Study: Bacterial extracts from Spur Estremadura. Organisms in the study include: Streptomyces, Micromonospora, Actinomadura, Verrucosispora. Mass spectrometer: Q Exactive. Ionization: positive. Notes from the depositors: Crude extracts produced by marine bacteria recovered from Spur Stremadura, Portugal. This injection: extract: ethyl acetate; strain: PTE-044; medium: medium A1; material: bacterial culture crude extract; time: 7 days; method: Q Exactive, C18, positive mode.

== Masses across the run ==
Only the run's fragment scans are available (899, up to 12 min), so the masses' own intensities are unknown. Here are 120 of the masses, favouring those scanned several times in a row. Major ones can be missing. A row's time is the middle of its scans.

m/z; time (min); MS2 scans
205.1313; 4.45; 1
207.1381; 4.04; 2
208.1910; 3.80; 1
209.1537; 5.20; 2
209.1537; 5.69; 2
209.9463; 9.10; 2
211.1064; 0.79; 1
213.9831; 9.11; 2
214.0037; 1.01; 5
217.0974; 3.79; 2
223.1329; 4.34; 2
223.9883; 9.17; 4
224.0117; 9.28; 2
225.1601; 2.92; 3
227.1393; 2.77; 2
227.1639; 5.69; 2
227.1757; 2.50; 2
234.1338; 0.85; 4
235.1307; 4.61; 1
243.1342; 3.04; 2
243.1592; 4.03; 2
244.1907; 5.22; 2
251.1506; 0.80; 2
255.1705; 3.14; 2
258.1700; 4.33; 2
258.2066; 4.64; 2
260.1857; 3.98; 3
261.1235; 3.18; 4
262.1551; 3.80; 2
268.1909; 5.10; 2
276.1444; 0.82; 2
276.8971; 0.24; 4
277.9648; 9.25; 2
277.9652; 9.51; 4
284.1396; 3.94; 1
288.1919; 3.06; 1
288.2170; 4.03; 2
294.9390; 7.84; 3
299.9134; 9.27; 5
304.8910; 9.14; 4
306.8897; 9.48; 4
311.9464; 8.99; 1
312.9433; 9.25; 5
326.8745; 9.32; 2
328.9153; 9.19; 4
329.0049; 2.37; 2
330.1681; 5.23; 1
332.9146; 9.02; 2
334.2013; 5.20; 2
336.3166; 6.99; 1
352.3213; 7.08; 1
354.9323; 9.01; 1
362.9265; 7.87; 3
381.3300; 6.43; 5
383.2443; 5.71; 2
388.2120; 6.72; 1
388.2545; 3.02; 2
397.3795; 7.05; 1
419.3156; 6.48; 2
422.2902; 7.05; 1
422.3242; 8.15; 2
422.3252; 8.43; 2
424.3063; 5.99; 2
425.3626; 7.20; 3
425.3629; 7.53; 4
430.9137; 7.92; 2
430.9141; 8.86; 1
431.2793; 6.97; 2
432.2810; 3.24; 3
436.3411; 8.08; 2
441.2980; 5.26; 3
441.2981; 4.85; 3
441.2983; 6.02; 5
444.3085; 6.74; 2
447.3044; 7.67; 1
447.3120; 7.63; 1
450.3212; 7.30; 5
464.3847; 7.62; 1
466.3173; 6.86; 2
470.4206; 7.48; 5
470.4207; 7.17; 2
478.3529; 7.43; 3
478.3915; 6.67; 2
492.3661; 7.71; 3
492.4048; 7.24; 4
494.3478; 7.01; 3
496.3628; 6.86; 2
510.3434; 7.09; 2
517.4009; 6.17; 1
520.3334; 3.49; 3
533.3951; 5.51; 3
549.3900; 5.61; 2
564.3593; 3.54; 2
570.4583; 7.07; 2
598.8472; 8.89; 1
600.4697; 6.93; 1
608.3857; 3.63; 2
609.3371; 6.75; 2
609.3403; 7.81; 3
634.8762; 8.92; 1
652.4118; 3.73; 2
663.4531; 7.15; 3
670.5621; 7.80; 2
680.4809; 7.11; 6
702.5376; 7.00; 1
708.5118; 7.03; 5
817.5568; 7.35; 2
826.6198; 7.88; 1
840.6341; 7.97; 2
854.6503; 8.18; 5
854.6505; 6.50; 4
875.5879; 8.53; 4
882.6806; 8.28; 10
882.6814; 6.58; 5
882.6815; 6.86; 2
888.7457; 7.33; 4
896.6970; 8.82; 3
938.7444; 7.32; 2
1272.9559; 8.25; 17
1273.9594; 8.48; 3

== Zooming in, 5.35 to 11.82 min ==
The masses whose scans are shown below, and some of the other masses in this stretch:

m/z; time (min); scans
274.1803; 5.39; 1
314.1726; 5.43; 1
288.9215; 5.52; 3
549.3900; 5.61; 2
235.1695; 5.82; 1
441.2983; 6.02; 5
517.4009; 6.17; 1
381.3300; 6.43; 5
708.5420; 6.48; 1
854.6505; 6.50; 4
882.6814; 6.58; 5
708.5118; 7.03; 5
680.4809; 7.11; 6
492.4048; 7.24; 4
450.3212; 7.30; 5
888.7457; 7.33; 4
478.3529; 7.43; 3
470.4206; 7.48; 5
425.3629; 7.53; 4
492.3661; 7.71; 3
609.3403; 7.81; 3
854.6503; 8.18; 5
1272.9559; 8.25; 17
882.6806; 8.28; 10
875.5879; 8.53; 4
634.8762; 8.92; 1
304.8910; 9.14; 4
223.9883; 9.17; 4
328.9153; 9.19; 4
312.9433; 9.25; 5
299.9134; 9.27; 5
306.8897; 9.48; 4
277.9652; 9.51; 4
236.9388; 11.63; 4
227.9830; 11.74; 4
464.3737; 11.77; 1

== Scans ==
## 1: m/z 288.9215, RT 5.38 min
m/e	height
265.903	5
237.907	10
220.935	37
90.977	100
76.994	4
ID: Reads as inorganic or metal-containing ion. Confidence 0.80.

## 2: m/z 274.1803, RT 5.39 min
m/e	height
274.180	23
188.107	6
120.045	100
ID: Composition C17H24NO2+; not identified further. Confidence 0.93.
Peak formulas, by exact mass: 120.045: C7H6NO+ (C10H18O lost); 188.107: C12H14NO+ (C5H10O lost); 274.180: C17H24NO2+ (precursor)

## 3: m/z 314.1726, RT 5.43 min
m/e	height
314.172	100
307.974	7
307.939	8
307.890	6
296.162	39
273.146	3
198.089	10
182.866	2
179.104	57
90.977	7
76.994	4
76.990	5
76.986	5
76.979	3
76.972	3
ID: Tentative composition C17H25NNaO3+. Confidence 0.74.
Peak formulas, by exact mass: 179.104: C9H16NaO2+ (C8H9NO lost); 198.089: C11H13NNaO+ (C6H12O2 lost); 273.146: C15H22NaO3+ (C2H3N lost); 296.162: C17H23NNaO2+ (H2O lost); 314.172: C17H25NNaO3+ (precursor)

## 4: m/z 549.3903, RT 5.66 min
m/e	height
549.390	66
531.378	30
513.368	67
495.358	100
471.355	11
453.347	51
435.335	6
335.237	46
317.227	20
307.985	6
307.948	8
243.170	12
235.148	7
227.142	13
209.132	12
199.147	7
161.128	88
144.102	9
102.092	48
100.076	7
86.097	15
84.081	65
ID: Ion C31H53N2O6+, likely [M+H]+ of C31H52N2O6; structure open. Confidence 0.89. Class: Steroids and steroid derivatives.
Structure candidates for C31H52N2O6 [M+H]+, most likely first: CC(=O)N(O)CCCCCNC(=O)CCC(C)C1CCC2C3C(=O)CC4CC(O)CCC4(C)C3CC(O)C12C (in silico): 0.21; other: 0.79
Peak formulas, by exact mass: 84.081: C5H10N+; 86.097: C5H12N+; 100.076: C5H10NO+; 102.092: C5H12NO+; 144.102: C7H14NO2+; 161.128: C7H17N2O2+; 209.132: C16H17+; 227.142: C16H19O+; 235.148: C18H19+; 243.170: C12H23N2O3+; 453.347: C29H45N2O2+; 495.358: C31H47N2O3+ (3 H2O lost); 513.368: C31H49N2O4+ (2 H2O lost); 531.378: C31H51N2O5+ (H2O lost); 549.390: C31H53N2O6+ (precursor)

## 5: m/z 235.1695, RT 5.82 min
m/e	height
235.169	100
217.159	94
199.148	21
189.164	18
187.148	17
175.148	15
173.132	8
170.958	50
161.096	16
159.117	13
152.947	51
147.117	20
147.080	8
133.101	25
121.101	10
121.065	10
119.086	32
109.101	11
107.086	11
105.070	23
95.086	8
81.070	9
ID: Composition C15H23O2+; not identified further. Confidence 1.00.
Structure candidates for C15H22O2 [M+H]+, most likely first: Polygodial, CC1(C)CCCC2(C)C(C=O)C(C=O)=CCC12: 0.19; Valerenic acid, CC(=CC1CCC(C)C2CCC(C)=C12)C(=O)O: 0.07; other: 0.74
Peak formulas, by exact mass: 81.070: C6H9+ (C9H14O2 lost); 95.086: C7H11+ (C8H12O2 lost); 105.070: C8H9+ (C7H14O2 lost); 107.086: C8H11+ (C7H12O2 lost); 109.101: C8H13+ (C7H10O2 lost); 119.086: C9H11+ (C6H12O2 lost); 121.065: C8H9O+ (C7H14O lost); 121.101: C9H13+ (C6H10O2 lost); 133.101: C10H13+ (C5H10O2 lost); 147.080: C10H11O+ (C5H12O lost); 147.117: C11H15+ (C4H8O2 lost); 159.117: C12H15+ (C3H8O2 lost); 161.096: C11H13O+ (C4H10O lost); 173.132: C13H17+ (C2H6O2 lost); 175.148: C13H19+ (C2H4O2 lost); 187.148: C14H19+ (CH4O2 lost); 189.164: C14H21+ (CH2O2 lost); 199.148: C15H19+ (2 H2O lost); 217.159: C15H21O+ (H2O lost); 235.169: C15H23O2+ (precursor)

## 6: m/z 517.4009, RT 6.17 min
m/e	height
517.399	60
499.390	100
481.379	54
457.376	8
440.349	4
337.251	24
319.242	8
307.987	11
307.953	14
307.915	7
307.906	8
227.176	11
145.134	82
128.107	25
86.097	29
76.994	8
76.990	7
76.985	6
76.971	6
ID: Composition C31H53N2O4+; not identified further. Confidence 1.00. Class: Steroids and steroid derivatives.
Structure candidates, most likely first: CC(=O)NCCCCCNC(=O)CCC(C)C1CCC2C3CCC4CC(=O)CCC4(C)C3CC(O)C12C as [M+H]+ (in silico): 0.06; N-acetyl-cadaverine-CA, CC(=O)NCCCCCNC(=O)CCC(C)C1CCC2C3C(O)CC4CC(O)CCC4(C)C3CC(O)C12C as [M+H-H2O]+ (in silico): 0.04; CC(=O)NCCCCCNC(=O)CCC(C)C1CCC2C3C(O)CC4CC(=O)CCC4(C)C3CCC12C as [M+H]+ (in silico): 0.03; other: 0.87
Peak formulas, by exact mass: 86.097: C5H12N+; 128.107: C7H14NO+; 145.134: C7H17N2O+; 227.176: C12H23N2O2+; 481.379: C31H49N2O2+ (2 H2O lost); 499.390: C31H51N2O3+ (H2O lost); 517.399: C31H53N2O4+ (precursor)

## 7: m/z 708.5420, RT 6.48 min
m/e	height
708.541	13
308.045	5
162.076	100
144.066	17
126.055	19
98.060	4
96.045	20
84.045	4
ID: Composition C41H74NO8+; not identified further. Confidence 1.00. Class: Prenol lipids.
Peak formulas, by exact mass: 84.045: C4H6NO+; 96.045: C5H6NO+; 98.060: C5H8NO+; 126.055: C6H8NO2+; 144.066: C6H10NO3+; 162.076: C6H12NO4+; 708.541: C41H74NO8+ (precursor)

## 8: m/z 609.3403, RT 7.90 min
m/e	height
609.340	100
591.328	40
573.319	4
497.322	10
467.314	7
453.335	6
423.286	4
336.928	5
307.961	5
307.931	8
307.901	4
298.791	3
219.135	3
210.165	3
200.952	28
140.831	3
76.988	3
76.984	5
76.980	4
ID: Tentative composition C34H50NaO8+. This ion alone may not settle the call.

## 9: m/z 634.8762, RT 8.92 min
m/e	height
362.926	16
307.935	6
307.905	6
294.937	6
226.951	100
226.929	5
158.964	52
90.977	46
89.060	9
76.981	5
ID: Reads as salt cluster ion. Confidence 0.80.

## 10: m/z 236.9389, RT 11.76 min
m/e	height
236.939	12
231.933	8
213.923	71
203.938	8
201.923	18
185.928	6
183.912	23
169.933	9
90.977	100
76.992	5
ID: Reads as inorganic or metal-containing ion. Confidence 0.80.

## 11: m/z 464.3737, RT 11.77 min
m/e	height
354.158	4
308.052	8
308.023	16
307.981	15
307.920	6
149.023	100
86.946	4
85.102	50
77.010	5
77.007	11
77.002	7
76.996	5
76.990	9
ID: Ion C28H50NO4+, likely [M+NH4]+ of C28H46O4; structure open. Confidence 0.76. Class: Benzene and substituted derivatives.
Structure candidates for C28H46O4 [M+NH4]+, most likely first: Didecyl phthalate, CCCCCCCCCCOC(=O)c1ccccc1C(=O)OCCCCCCCCCC: 0.23; 2-(15-methyl-6-propylhexadecan-7-yl)oxycarbonylbenzoic acid, CCCCCC(CCC)C(CCCCCCCC(C)C)OC(=O)c1ccccc1C(=O)O: 0.04; bis(2-propylheptyl) benzene-1,2-dicarboxylate, CCCCCC(CCC)COC(=O)c1ccccc1C(=O)OCC(CCC)CCCCC: 0.03; other: 0.70
Peak formulas, by exact mass: 85.102: C6H13+; 149.023: C8H5O3+

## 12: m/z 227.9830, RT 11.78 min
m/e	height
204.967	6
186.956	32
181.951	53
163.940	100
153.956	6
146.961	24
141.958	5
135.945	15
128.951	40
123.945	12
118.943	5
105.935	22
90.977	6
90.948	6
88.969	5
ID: Reads as inorganic or metal-containing ion. Confidence 0.80.

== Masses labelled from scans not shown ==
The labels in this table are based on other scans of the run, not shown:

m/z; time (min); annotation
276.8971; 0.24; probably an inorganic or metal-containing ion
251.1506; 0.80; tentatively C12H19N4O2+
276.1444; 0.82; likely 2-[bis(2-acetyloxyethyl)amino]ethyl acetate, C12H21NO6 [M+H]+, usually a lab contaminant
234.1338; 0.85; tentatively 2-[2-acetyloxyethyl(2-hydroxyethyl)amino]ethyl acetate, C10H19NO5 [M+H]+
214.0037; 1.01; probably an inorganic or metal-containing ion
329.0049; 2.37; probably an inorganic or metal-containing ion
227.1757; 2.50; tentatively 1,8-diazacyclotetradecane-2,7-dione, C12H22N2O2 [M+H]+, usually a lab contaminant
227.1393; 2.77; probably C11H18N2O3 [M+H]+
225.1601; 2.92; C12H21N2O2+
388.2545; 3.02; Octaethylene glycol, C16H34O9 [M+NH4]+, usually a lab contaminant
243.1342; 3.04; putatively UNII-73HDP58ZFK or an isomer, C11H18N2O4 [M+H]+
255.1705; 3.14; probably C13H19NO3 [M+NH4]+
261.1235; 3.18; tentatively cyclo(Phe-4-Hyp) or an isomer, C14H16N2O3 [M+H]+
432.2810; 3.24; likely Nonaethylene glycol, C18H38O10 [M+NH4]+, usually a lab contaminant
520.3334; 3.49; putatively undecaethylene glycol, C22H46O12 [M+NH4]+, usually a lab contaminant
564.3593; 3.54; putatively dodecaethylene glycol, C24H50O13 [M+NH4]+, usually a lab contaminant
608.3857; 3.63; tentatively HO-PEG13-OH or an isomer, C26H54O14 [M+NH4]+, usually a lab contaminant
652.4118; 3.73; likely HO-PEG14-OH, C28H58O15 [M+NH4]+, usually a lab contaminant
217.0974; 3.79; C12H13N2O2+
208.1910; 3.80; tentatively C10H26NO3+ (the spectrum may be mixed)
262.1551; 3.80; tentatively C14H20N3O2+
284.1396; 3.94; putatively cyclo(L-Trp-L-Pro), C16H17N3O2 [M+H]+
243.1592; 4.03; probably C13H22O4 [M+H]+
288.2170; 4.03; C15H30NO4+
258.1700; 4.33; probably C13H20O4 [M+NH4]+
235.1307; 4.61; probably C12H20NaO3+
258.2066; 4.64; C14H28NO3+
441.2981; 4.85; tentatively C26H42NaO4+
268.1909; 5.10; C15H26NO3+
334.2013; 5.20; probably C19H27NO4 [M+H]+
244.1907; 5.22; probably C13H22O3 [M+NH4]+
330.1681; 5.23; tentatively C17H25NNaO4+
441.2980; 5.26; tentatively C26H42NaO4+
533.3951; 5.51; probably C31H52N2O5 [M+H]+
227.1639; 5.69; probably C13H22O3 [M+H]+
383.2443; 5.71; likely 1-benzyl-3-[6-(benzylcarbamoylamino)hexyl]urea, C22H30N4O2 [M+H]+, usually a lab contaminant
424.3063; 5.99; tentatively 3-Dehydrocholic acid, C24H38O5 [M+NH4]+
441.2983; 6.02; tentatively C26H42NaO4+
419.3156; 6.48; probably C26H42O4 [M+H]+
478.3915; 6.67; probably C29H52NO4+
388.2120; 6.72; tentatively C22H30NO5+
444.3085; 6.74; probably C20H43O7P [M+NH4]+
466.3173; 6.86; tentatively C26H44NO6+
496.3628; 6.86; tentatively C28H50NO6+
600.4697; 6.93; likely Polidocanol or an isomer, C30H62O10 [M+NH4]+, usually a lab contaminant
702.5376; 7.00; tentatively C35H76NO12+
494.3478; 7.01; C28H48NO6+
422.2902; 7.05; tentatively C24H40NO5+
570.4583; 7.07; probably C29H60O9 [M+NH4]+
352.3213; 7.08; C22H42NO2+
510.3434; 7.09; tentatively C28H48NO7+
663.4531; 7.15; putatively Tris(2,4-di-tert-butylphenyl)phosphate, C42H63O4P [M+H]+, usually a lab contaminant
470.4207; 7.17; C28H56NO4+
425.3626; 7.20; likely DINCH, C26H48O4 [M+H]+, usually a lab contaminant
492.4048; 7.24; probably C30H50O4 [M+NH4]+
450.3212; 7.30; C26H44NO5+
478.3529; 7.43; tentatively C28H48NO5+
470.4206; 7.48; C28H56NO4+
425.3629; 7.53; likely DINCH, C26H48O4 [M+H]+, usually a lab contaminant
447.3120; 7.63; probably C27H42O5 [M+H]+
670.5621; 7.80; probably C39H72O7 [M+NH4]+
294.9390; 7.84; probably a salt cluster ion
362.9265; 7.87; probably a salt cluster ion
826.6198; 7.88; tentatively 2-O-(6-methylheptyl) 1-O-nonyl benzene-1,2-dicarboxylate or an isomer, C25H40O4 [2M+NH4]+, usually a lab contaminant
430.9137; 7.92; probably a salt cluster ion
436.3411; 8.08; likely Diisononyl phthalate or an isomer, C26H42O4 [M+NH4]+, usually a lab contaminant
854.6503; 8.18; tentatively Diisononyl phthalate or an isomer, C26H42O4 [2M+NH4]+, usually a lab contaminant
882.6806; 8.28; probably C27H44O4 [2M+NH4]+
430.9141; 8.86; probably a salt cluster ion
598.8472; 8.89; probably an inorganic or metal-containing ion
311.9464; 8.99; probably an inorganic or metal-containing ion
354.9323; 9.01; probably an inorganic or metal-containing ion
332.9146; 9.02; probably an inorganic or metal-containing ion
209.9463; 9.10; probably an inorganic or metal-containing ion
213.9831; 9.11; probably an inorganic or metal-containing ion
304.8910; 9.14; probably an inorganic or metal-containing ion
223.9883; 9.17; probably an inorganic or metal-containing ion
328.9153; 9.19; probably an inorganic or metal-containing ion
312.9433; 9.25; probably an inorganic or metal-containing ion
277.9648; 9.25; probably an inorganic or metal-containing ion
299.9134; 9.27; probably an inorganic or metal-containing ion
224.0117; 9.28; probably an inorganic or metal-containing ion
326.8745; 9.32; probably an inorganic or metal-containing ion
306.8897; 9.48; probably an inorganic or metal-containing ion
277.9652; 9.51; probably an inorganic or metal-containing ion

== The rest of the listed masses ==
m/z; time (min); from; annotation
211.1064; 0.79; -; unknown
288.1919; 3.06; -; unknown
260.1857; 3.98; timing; probably [M+NH4]+ of the molecule that gives 243.1592 (C13H22O4)
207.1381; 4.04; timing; probably [M+H-2H2O]+ of the molecule that gives 243.1592 (C13H22O4)
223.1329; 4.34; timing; probably [M+H-H2O]+ of the molecule that gives 258.1700 (C13H20O4)
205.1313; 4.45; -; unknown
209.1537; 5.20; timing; probably [M+H-H2O]+ of the molecule that gives 244.1907 (C13H22O3)
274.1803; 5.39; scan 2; C17H24NO2+
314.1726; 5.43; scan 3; tentatively C17H25NNaO3+
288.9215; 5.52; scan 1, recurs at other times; probably an inorganic or metal-containing ion (perhaps background, or a peak's tail)
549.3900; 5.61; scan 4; probably C31H52N2O6 [M+H]+
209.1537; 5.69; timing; probably [M+H-H2O]+ of the molecule that gives 227.1639 (C13H22O3)
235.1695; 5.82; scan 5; C15H23O2+
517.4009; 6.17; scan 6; C31H53N2O4+
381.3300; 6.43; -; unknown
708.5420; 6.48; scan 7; C41H74NO8+
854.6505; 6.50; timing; probably [2M+NH4]+ of the molecule that gives 419.3156 (C26H42O4)
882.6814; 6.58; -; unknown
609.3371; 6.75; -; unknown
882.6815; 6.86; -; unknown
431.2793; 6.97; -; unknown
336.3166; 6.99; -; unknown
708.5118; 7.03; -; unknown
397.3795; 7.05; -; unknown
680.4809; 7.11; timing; probably [M+NH4]+ of the molecule that gives 663.4531 (putatively Tris(2,4-di-tert-butylphenyl)phosphate), usually a lab contaminant
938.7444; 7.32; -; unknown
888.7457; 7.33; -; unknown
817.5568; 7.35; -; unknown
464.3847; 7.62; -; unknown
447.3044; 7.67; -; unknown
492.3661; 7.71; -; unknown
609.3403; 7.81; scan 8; tentatively C34H50NaO8+
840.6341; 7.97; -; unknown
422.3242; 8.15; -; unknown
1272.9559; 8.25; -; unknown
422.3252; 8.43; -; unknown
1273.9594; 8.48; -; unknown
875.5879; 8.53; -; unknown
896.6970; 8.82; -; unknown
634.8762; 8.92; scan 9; probably a salt cluster ion
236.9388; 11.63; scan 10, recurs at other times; probably an inorganic or metal-containing ion (perhaps background, or a peak's tail)
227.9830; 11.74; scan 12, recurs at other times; probably an inorganic or metal-containing ion (perhaps background, or a peak's tail)
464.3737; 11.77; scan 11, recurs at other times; probably C28H46O4 [M+NH4]+ (perhaps background, or a peak's tail)

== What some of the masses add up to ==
- At 4.03 min, 3 masses probably come from one molecule, C13H22O4: 243.1592 [M+H]+, 260.1857 [M+NH4]+ and 207.1381 [M+H-2H2O]+.
- At 4.33 min, 2 masses probably come from one molecule, C13H20O4: 258.1700 [M+NH4]+ and 223.1329 [M+H-H2O]+.
- At 5.22 min, 2 masses probably come from one molecule, C13H22O3: 244.1907 [M+NH4]+ and 209.1537 [M+H-H2O]+.
- At 5.69 min, 2 masses probably come from one molecule, C13H22O3: 227.1639 [M+H]+ and 209.1537 [M+H-H2O]+.
- At 6.48 min, 2 masses probably come from one molecule, C26H42O4: 419.3156 [M+H]+ and 854.6505 [2M+NH4]+.
- At 7.15 min, 2 masses probably come from one molecule, putatively Tris(2,4-di-tert-butylphenyl)phosphate (C42H63O4P), usually a lab contaminant: 663.4531 [M+H]+ and 680.4809 [M+NH4]+.